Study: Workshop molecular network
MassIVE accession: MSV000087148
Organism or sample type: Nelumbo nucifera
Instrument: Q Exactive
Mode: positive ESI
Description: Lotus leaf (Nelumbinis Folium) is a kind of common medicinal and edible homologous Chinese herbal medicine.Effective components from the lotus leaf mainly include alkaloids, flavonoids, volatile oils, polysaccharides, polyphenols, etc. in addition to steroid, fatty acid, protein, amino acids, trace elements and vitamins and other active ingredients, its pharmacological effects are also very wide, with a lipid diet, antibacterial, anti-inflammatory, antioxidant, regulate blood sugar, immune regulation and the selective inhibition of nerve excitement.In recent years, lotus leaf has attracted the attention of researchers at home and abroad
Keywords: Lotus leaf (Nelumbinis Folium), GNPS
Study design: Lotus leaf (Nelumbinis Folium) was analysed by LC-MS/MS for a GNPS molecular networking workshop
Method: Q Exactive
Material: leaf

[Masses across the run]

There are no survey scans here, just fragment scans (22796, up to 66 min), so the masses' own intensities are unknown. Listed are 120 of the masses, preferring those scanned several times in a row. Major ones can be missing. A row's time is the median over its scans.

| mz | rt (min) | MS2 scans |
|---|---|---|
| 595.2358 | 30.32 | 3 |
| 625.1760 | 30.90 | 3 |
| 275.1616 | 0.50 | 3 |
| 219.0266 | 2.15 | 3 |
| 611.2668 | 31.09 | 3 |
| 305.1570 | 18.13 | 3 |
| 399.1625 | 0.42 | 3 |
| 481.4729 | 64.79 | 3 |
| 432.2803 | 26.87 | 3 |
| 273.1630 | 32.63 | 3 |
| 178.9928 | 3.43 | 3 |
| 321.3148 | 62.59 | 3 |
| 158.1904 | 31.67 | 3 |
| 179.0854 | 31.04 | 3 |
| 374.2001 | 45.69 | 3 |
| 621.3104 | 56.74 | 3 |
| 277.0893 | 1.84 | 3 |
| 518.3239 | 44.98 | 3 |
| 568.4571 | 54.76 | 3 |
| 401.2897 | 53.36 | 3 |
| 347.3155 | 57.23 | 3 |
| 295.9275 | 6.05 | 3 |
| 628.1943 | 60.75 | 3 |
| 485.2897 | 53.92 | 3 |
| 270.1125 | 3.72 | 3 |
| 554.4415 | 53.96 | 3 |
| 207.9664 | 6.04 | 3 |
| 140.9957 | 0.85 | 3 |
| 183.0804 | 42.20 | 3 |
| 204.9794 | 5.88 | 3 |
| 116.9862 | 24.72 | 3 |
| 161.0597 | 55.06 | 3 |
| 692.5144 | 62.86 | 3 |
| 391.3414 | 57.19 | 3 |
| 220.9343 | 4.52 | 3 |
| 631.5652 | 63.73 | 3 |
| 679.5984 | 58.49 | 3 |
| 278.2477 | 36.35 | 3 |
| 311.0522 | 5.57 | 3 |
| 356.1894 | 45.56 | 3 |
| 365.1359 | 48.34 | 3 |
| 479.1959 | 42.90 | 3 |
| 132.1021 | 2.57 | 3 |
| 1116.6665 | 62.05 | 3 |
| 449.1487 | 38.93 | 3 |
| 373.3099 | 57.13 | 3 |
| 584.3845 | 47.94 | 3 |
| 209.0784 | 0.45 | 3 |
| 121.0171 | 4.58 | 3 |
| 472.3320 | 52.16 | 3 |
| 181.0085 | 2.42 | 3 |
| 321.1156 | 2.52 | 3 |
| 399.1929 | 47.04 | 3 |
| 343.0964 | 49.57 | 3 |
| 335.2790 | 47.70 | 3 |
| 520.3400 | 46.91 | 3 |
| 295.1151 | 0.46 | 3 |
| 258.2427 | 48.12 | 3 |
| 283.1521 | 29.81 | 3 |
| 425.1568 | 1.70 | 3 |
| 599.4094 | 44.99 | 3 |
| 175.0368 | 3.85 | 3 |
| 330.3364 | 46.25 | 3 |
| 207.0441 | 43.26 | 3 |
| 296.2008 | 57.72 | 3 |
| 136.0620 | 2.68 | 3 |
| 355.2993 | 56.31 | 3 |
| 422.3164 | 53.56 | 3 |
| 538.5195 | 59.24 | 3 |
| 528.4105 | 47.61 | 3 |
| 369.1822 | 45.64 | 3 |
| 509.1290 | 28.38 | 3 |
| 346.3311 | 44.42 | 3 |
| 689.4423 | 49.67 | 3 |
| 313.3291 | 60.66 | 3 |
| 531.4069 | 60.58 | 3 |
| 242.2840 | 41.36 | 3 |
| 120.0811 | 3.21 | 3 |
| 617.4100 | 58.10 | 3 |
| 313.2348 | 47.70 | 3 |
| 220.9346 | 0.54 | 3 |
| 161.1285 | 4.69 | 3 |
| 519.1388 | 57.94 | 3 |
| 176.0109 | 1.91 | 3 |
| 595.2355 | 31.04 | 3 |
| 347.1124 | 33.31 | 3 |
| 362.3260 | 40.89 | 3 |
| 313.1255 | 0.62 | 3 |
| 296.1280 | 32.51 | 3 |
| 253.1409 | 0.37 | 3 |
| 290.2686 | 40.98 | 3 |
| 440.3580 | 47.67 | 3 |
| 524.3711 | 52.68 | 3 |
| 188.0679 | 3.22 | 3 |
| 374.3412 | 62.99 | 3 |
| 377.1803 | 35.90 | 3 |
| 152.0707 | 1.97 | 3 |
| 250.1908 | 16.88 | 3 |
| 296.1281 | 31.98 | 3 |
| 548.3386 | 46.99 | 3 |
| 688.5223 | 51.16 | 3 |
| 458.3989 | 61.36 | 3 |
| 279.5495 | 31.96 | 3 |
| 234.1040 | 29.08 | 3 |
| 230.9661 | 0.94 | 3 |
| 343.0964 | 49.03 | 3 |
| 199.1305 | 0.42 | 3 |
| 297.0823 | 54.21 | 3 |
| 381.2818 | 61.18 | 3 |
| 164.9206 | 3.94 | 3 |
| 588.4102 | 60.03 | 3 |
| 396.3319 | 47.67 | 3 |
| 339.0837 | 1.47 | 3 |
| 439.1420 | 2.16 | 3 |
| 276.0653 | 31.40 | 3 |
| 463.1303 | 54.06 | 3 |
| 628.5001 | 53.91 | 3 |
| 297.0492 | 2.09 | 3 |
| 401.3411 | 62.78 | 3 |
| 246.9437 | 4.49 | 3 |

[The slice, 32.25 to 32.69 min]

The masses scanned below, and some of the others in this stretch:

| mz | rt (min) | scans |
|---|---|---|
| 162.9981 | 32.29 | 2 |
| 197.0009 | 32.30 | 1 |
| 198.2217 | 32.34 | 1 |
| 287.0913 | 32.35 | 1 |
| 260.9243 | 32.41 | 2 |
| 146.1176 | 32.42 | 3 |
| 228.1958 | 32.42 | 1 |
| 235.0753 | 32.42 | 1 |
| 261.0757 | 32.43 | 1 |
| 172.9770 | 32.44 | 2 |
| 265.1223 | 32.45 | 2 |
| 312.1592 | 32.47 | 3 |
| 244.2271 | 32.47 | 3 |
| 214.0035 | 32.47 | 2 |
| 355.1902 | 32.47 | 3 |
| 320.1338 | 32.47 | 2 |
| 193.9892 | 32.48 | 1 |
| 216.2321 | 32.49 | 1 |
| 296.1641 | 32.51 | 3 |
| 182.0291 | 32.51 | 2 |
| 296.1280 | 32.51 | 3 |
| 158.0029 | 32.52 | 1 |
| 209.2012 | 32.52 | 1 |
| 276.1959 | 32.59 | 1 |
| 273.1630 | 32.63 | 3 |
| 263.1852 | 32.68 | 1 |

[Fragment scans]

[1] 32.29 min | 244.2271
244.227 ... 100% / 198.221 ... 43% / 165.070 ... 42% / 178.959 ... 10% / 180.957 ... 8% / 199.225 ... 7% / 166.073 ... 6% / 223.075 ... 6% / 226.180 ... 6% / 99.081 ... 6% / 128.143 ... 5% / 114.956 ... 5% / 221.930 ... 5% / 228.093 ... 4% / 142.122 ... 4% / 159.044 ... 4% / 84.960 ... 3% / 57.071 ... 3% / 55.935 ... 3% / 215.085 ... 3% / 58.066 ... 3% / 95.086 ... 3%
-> Ion C14H30NO2+, likely [M+H]+ of C14H29NO2; structure open.

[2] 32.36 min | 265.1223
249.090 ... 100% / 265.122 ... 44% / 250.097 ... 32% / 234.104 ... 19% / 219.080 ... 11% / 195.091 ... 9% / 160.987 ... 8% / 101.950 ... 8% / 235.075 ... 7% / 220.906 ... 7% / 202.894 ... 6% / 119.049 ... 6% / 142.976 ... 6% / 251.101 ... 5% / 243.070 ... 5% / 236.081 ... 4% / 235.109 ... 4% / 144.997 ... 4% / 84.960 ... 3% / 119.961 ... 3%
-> Composition C18H17O2+; not identified further. Possibly formed in the source. (p = 0.99).
Peaks:
- 119.049 C8H7O+
- 219.080 C16H11O+ loss of C2H6O
- 234.104 C17H14O+•
- 235.075 C16H11O2+ loss of C2H6
- 249.090 C17H13O2+ loss of CH4
- 265.122 C18H17O2+ precursor

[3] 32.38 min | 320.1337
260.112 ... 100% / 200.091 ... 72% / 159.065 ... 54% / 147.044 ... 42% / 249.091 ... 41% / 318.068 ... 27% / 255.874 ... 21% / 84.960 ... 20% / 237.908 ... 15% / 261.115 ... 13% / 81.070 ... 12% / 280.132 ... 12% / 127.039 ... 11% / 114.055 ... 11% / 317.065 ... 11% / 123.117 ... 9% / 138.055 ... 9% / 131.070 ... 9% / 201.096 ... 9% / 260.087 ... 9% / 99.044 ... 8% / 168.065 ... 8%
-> Ion C13H22NO8+, likely [M+H]+ of C13H21NO8; structure open. (p = 0.96).
Peaks:
- 81.070 C6H9+
- 99.044 C5H7O2+
- 114.055 C5H8NO2+
- 123.117 C9H15+
- 127.039 C6H7O3+
- 131.070 C6H11O3+
- 138.055 C7H8NO2+
- 147.044 C9H7O2+
- 159.065 C7H11O4+
- 168.065 C8H10NO3+
- 200.091 C9H14NO4+
- 260.112 C11H18NO6+ loss of C2H4O2

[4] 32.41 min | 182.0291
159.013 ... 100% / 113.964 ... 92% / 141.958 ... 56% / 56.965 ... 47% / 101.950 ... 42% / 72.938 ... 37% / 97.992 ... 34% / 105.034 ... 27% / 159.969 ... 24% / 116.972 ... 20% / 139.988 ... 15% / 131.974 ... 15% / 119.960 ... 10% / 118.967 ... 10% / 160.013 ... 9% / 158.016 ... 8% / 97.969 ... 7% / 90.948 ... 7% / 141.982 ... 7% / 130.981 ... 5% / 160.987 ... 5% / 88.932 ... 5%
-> Likely inorganic or metal-containing ion. (p = 0.80)

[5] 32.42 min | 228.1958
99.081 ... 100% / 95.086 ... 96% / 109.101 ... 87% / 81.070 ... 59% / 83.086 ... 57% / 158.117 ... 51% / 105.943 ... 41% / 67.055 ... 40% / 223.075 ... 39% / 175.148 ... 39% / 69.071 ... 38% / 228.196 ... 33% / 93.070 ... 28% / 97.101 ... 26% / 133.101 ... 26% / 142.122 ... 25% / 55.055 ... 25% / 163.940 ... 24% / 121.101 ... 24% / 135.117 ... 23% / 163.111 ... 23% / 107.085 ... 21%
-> Composition C13H26NO2+; not identified further. (p = 1.00).
Peaks:
- 55.055 C4H7+
- 67.055 C5H7+
- 69.071 C5H9+
- 81.070 C6H9+
- 83.086 C6H11+
- 93.070 C7H9+
- 95.086 C7H11+
- 97.101 C7H13+
- 99.081 C6H11O+
- 107.085 C8H11+
- 109.101 C8H13+
- 121.101 C9H13+
- 133.101 C10H13+
- 135.117 C10H15+
- 158.117 C8H16NO2+ loss of C5H10
- 175.148 C13H19+ loss of 2 H2O + NH3
- 228.196 C13H26NO2+ precursor

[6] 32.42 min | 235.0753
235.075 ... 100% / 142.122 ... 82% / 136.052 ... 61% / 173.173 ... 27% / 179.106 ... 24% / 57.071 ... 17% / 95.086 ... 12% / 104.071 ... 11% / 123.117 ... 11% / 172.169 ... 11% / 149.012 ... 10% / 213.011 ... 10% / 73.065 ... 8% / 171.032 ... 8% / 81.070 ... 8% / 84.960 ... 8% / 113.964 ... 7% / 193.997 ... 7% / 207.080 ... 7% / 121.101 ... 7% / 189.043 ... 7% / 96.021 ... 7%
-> Best ion formula, uncertain: C16H11O2+. Possibly formed in the source.

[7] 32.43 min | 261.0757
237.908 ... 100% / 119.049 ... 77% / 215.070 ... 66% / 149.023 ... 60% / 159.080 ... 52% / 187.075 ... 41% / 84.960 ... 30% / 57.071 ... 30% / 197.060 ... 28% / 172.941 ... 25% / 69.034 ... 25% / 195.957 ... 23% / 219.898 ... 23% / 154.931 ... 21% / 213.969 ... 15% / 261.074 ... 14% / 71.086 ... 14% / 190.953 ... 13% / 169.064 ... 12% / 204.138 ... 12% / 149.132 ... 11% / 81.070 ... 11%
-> Composition C14H13O5+; not identified further.

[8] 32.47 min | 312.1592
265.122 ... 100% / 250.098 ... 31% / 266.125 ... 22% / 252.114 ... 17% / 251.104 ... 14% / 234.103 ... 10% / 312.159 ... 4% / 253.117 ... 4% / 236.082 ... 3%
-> Composition C19H22NO3+; not identified further.

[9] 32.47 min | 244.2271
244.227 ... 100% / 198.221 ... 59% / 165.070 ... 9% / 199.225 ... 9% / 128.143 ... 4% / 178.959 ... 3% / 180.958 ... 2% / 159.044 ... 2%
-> Ion C14H30NO2+, likely [M+H]+ of C14H29NO2; structure open. (p = 0.98).
Peaks:
- 128.143 C8H18N+
- 198.221 C13H28N+ loss of CH2O2
- 244.227 C14H30NO2+ precursor

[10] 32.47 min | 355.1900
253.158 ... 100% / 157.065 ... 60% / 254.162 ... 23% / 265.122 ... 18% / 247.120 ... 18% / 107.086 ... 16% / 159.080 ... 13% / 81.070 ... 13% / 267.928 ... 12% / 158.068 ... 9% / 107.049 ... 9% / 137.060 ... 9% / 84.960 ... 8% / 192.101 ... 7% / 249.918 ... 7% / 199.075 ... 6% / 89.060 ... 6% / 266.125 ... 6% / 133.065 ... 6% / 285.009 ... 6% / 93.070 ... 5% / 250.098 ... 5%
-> Ion C22H27O4+, likely [M+H]+ of C22H26O4; structure open. (p = 0.94). Likely class: Steroids and steroid derivatives.
Ranked candidates for C22H26O4 [M+H]+:
- CC(=O)Oc1ccc2c(c1)CCC1C2=CCC2(C)C(OC(C)=O)CCC12 0.22
- none of these 0.78
Peaks:
- 81.070 C6H9+
- 93.070 C7H9+
- 107.049 C7H7O+
- 107.086 C8H11+
- 133.065 C9H9O+
- 137.060 C8H9O2+
- 157.065 C11H9O+
- 159.080 C11H11O+
- 199.075 C13H11O2+
- 253.158 C18H21O+
- 265.122 C18H17O2+ loss of C4H10O2

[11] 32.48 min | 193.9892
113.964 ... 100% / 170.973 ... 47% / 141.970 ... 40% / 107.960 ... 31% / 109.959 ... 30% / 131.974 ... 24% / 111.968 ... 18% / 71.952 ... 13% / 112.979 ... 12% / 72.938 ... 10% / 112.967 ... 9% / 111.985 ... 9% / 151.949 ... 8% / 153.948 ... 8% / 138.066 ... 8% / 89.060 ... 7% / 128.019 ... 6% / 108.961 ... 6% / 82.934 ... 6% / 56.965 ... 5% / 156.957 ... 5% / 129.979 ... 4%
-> Likely inorganic or metal-containing ion. (p = 0.80)

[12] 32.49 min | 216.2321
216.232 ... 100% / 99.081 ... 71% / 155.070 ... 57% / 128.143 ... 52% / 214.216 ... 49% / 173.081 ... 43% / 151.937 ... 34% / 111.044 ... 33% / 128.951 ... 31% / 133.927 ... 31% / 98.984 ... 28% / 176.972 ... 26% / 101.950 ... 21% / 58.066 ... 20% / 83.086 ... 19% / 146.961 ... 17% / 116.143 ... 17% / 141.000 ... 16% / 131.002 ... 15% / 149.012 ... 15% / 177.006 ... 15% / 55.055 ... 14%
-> Ion C13H30NO+, likely [M+H]+ of C13H29NO; structure open. Some main peaks are unassigned, so the spectrum may be mixed.

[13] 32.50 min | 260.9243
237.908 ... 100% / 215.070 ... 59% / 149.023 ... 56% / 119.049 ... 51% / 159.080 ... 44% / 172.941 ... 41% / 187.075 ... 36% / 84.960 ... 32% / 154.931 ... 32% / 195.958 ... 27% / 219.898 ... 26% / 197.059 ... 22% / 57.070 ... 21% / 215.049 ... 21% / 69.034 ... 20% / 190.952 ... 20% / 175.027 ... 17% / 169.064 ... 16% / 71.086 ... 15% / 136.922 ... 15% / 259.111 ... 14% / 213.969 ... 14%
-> By mass alone: 57.070 C4H9+.

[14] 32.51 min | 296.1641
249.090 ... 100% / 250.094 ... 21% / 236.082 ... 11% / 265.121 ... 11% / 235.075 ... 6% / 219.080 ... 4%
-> Composition C19H22NO2+; not identified further. Some main peaks are unassigned, so the spectrum may be mixed.

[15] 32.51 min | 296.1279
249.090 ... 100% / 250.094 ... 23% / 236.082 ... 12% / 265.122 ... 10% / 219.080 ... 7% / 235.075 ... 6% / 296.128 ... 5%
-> Best ion formula, uncertain: C18H18NO3+.

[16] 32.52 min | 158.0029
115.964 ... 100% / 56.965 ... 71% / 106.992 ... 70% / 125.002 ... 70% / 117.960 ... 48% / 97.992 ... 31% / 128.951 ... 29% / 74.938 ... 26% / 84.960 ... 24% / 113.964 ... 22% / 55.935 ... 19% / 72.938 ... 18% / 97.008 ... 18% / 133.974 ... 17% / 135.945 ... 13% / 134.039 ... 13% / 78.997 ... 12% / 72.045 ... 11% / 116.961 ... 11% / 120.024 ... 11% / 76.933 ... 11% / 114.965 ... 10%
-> Likely inorganic or metal-containing ion. (p = 0.80)

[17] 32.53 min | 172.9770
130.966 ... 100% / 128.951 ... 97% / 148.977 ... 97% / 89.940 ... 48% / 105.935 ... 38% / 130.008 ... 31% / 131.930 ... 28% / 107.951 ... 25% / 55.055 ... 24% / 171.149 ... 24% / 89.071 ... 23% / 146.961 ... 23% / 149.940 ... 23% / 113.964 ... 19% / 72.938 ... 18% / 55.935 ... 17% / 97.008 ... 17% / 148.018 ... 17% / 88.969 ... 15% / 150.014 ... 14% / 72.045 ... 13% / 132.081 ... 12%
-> Likely inorganic or metal-containing ion. (p = 0.80)

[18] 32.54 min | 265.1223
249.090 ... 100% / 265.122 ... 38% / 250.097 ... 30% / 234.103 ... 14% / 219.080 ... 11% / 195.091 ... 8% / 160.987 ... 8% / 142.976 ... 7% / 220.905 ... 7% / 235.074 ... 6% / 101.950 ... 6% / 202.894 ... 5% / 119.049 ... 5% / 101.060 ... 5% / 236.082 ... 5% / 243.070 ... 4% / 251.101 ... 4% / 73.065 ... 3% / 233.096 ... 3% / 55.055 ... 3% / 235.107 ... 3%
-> Composition C18H17O2+; not identified further. Possibly formed in the source. (p = 0.99).
Peaks:
- 101.060 C5H9O2+
- 119.049 C8H7O+
- 219.080 C16H11O+ loss of C2H6O
- 234.103 C17H14O+•
- 249.090 C17H13O2+ loss of CH4
- 265.122 C18H17O2+ precursor

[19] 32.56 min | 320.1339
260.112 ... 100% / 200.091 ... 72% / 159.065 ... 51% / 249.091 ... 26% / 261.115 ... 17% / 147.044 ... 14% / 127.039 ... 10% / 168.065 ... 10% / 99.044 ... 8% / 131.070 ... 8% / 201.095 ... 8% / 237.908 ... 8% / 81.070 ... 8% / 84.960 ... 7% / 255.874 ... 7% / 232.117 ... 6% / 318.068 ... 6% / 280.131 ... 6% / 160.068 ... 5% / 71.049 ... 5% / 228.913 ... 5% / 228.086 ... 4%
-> Ion C13H22NO8+, likely [M+H]+ of C13H21NO8; structure open. (p = 0.97).
Peaks:
- 71.049 C4H7O+
- 81.070 C6H9+
- 99.044 C5H7O2+
- 127.039 C6H7O3+
- 131.070 C6H11O3+
- 147.044 C9H7O2+
- 159.065 C7H11O4+
- 168.065 C8H10NO3+
- 200.091 C9H14NO4+
- 228.086 C10H14NO5+ loss of C3H8O3
- 232.117 C10H18NO5+ loss of C3H4O3
- 260.112 C11H18NO6+ loss of C2H4O2

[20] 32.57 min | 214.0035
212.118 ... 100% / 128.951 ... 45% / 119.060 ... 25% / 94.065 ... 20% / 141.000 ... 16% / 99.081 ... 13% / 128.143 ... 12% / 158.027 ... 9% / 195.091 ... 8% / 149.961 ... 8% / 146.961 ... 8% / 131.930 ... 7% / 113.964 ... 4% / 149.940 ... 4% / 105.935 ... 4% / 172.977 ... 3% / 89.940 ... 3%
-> No annotation.

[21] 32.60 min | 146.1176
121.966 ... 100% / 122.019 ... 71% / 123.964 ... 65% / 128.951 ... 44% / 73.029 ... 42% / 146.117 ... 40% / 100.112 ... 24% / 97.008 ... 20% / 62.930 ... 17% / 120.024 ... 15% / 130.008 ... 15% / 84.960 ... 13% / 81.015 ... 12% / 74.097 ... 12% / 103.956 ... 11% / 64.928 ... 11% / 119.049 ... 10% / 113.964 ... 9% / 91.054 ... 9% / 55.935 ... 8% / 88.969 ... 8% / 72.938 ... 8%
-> Best ion formula, uncertain: C7H16NO2+. Some main peaks are unassigned, so the spectrum may be mixed.

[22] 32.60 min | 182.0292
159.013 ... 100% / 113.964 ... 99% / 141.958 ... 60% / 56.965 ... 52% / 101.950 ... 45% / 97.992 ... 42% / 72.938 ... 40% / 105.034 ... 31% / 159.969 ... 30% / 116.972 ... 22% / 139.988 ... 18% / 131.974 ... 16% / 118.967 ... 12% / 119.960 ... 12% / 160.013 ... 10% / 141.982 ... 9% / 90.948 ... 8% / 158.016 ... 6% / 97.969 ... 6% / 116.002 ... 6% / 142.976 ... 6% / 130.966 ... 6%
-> Likely inorganic or metal-containing ion. (p = 0.80)

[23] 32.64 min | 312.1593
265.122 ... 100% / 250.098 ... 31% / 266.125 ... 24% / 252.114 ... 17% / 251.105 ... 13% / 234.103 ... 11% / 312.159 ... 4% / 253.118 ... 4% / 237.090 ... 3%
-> Composition C19H22NO3+; not identified further. (p = 1.00).
Peaks:
- 234.103 C17H14O+•
- 250.098 C17H14O2+•
- 265.122 C18H17O2+ loss of CH5NO
- 312.159 C19H22NO3+ precursor

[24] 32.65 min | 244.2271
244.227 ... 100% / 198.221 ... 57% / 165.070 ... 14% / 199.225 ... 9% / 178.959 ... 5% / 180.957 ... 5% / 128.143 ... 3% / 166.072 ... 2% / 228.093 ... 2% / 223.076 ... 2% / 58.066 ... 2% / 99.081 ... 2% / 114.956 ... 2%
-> Ion C14H30NO2+, likely [M+H]+ of C14H29NO2; structure open. (p = 0.99).
Peaks:
- 128.143 C8H18N+
- 198.221 C13H28N+ loss of CH2O2
- 244.227 C14H30NO2+ precursor

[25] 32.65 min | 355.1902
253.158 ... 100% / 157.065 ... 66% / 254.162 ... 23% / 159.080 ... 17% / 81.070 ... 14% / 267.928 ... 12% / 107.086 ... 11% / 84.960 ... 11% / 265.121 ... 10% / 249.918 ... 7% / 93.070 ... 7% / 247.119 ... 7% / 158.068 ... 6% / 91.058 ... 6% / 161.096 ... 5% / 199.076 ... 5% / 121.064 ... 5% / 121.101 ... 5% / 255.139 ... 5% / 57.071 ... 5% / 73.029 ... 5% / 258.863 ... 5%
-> Ion C22H27O4+, likely [M+H]+ of C22H26O4; structure open. (p = 0.95). Likely class: Steroids and steroid derivatives.
Ranked candidates for C22H26O4 [M+H]+:
- CC(=O)Oc1ccc2c(c1)CCC1C2=CCC2(C)C(OC(C)=O)CCC12 0.22
- none of these 0.78
Peaks:
- 57.071 C4H9+
- 73.029 C3H5O2+
- 81.070 C6H9+
- 93.070 C7H9+
- 107.086 C8H11+
- 121.064 C8H9O+
- 121.101 C9H13+
- 157.065 C11H9O+
- 159.080 C11H11O+
- 161.096 C11H13O+
- 199.076 C13H11O2+
- 253.158 C18H21O+
- 255.139 C17H19O2+

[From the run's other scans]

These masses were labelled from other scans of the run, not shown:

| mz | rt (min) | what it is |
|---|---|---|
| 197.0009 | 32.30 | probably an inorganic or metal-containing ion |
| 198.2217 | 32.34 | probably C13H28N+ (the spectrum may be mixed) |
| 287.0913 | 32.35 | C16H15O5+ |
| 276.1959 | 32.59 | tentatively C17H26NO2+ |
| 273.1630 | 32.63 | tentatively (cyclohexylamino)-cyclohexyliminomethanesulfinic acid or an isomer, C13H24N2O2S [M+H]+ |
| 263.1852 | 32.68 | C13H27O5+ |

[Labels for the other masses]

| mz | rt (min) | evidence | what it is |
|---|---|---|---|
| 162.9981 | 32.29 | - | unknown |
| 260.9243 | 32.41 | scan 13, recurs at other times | unknown (perhaps background, or a peak's tail) |
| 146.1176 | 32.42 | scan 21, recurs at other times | tentatively C7H16NO2+ (the spectrum may be mixed) (perhaps background, or a peak's tail) |
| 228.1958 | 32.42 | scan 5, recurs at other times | C13H26NO2+ (perhaps background, or a peak's tail) |
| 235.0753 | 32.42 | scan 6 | tentatively C16H11O2+ |
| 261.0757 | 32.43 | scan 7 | probably C14H13O5+ |
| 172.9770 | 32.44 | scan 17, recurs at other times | probably an inorganic or metal-containing ion (perhaps background, or a peak's tail) |
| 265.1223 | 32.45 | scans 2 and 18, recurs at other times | C18H17O2+ (perhaps background, or a peak's tail) |
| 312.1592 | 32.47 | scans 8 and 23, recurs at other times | probably C19H22NO3+ (perhaps background, or a peak's tail) |
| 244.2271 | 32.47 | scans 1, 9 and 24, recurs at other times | probably C14H29NO2 [M+H]+ (perhaps background, or a peak's tail) |
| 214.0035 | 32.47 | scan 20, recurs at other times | unknown (perhaps background, or a peak's tail) |
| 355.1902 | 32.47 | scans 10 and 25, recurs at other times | probably C22H26O4 [M+H]+ (perhaps background, or a peak's tail) |
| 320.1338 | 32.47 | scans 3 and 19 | probably C13H21NO8 [M+H]+ |
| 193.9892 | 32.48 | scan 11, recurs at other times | probably an inorganic or metal-containing ion (perhaps background, or a peak's tail) |
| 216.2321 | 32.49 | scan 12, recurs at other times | probably C13H29NO [M+H]+ (the spectrum may be mixed) (perhaps background, or a peak's tail) |
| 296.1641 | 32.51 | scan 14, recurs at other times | probably C19H22NO2+ (the spectrum may be mixed) (perhaps background, or a peak's tail) |
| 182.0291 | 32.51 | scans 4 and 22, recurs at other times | probably an inorganic or metal-containing ion (perhaps background, or a peak's tail) |
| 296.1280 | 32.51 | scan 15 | tentatively C18H18NO3+ |
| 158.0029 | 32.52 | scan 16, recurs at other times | probably an inorganic or metal-containing ion (perhaps background, or a peak's tail) |
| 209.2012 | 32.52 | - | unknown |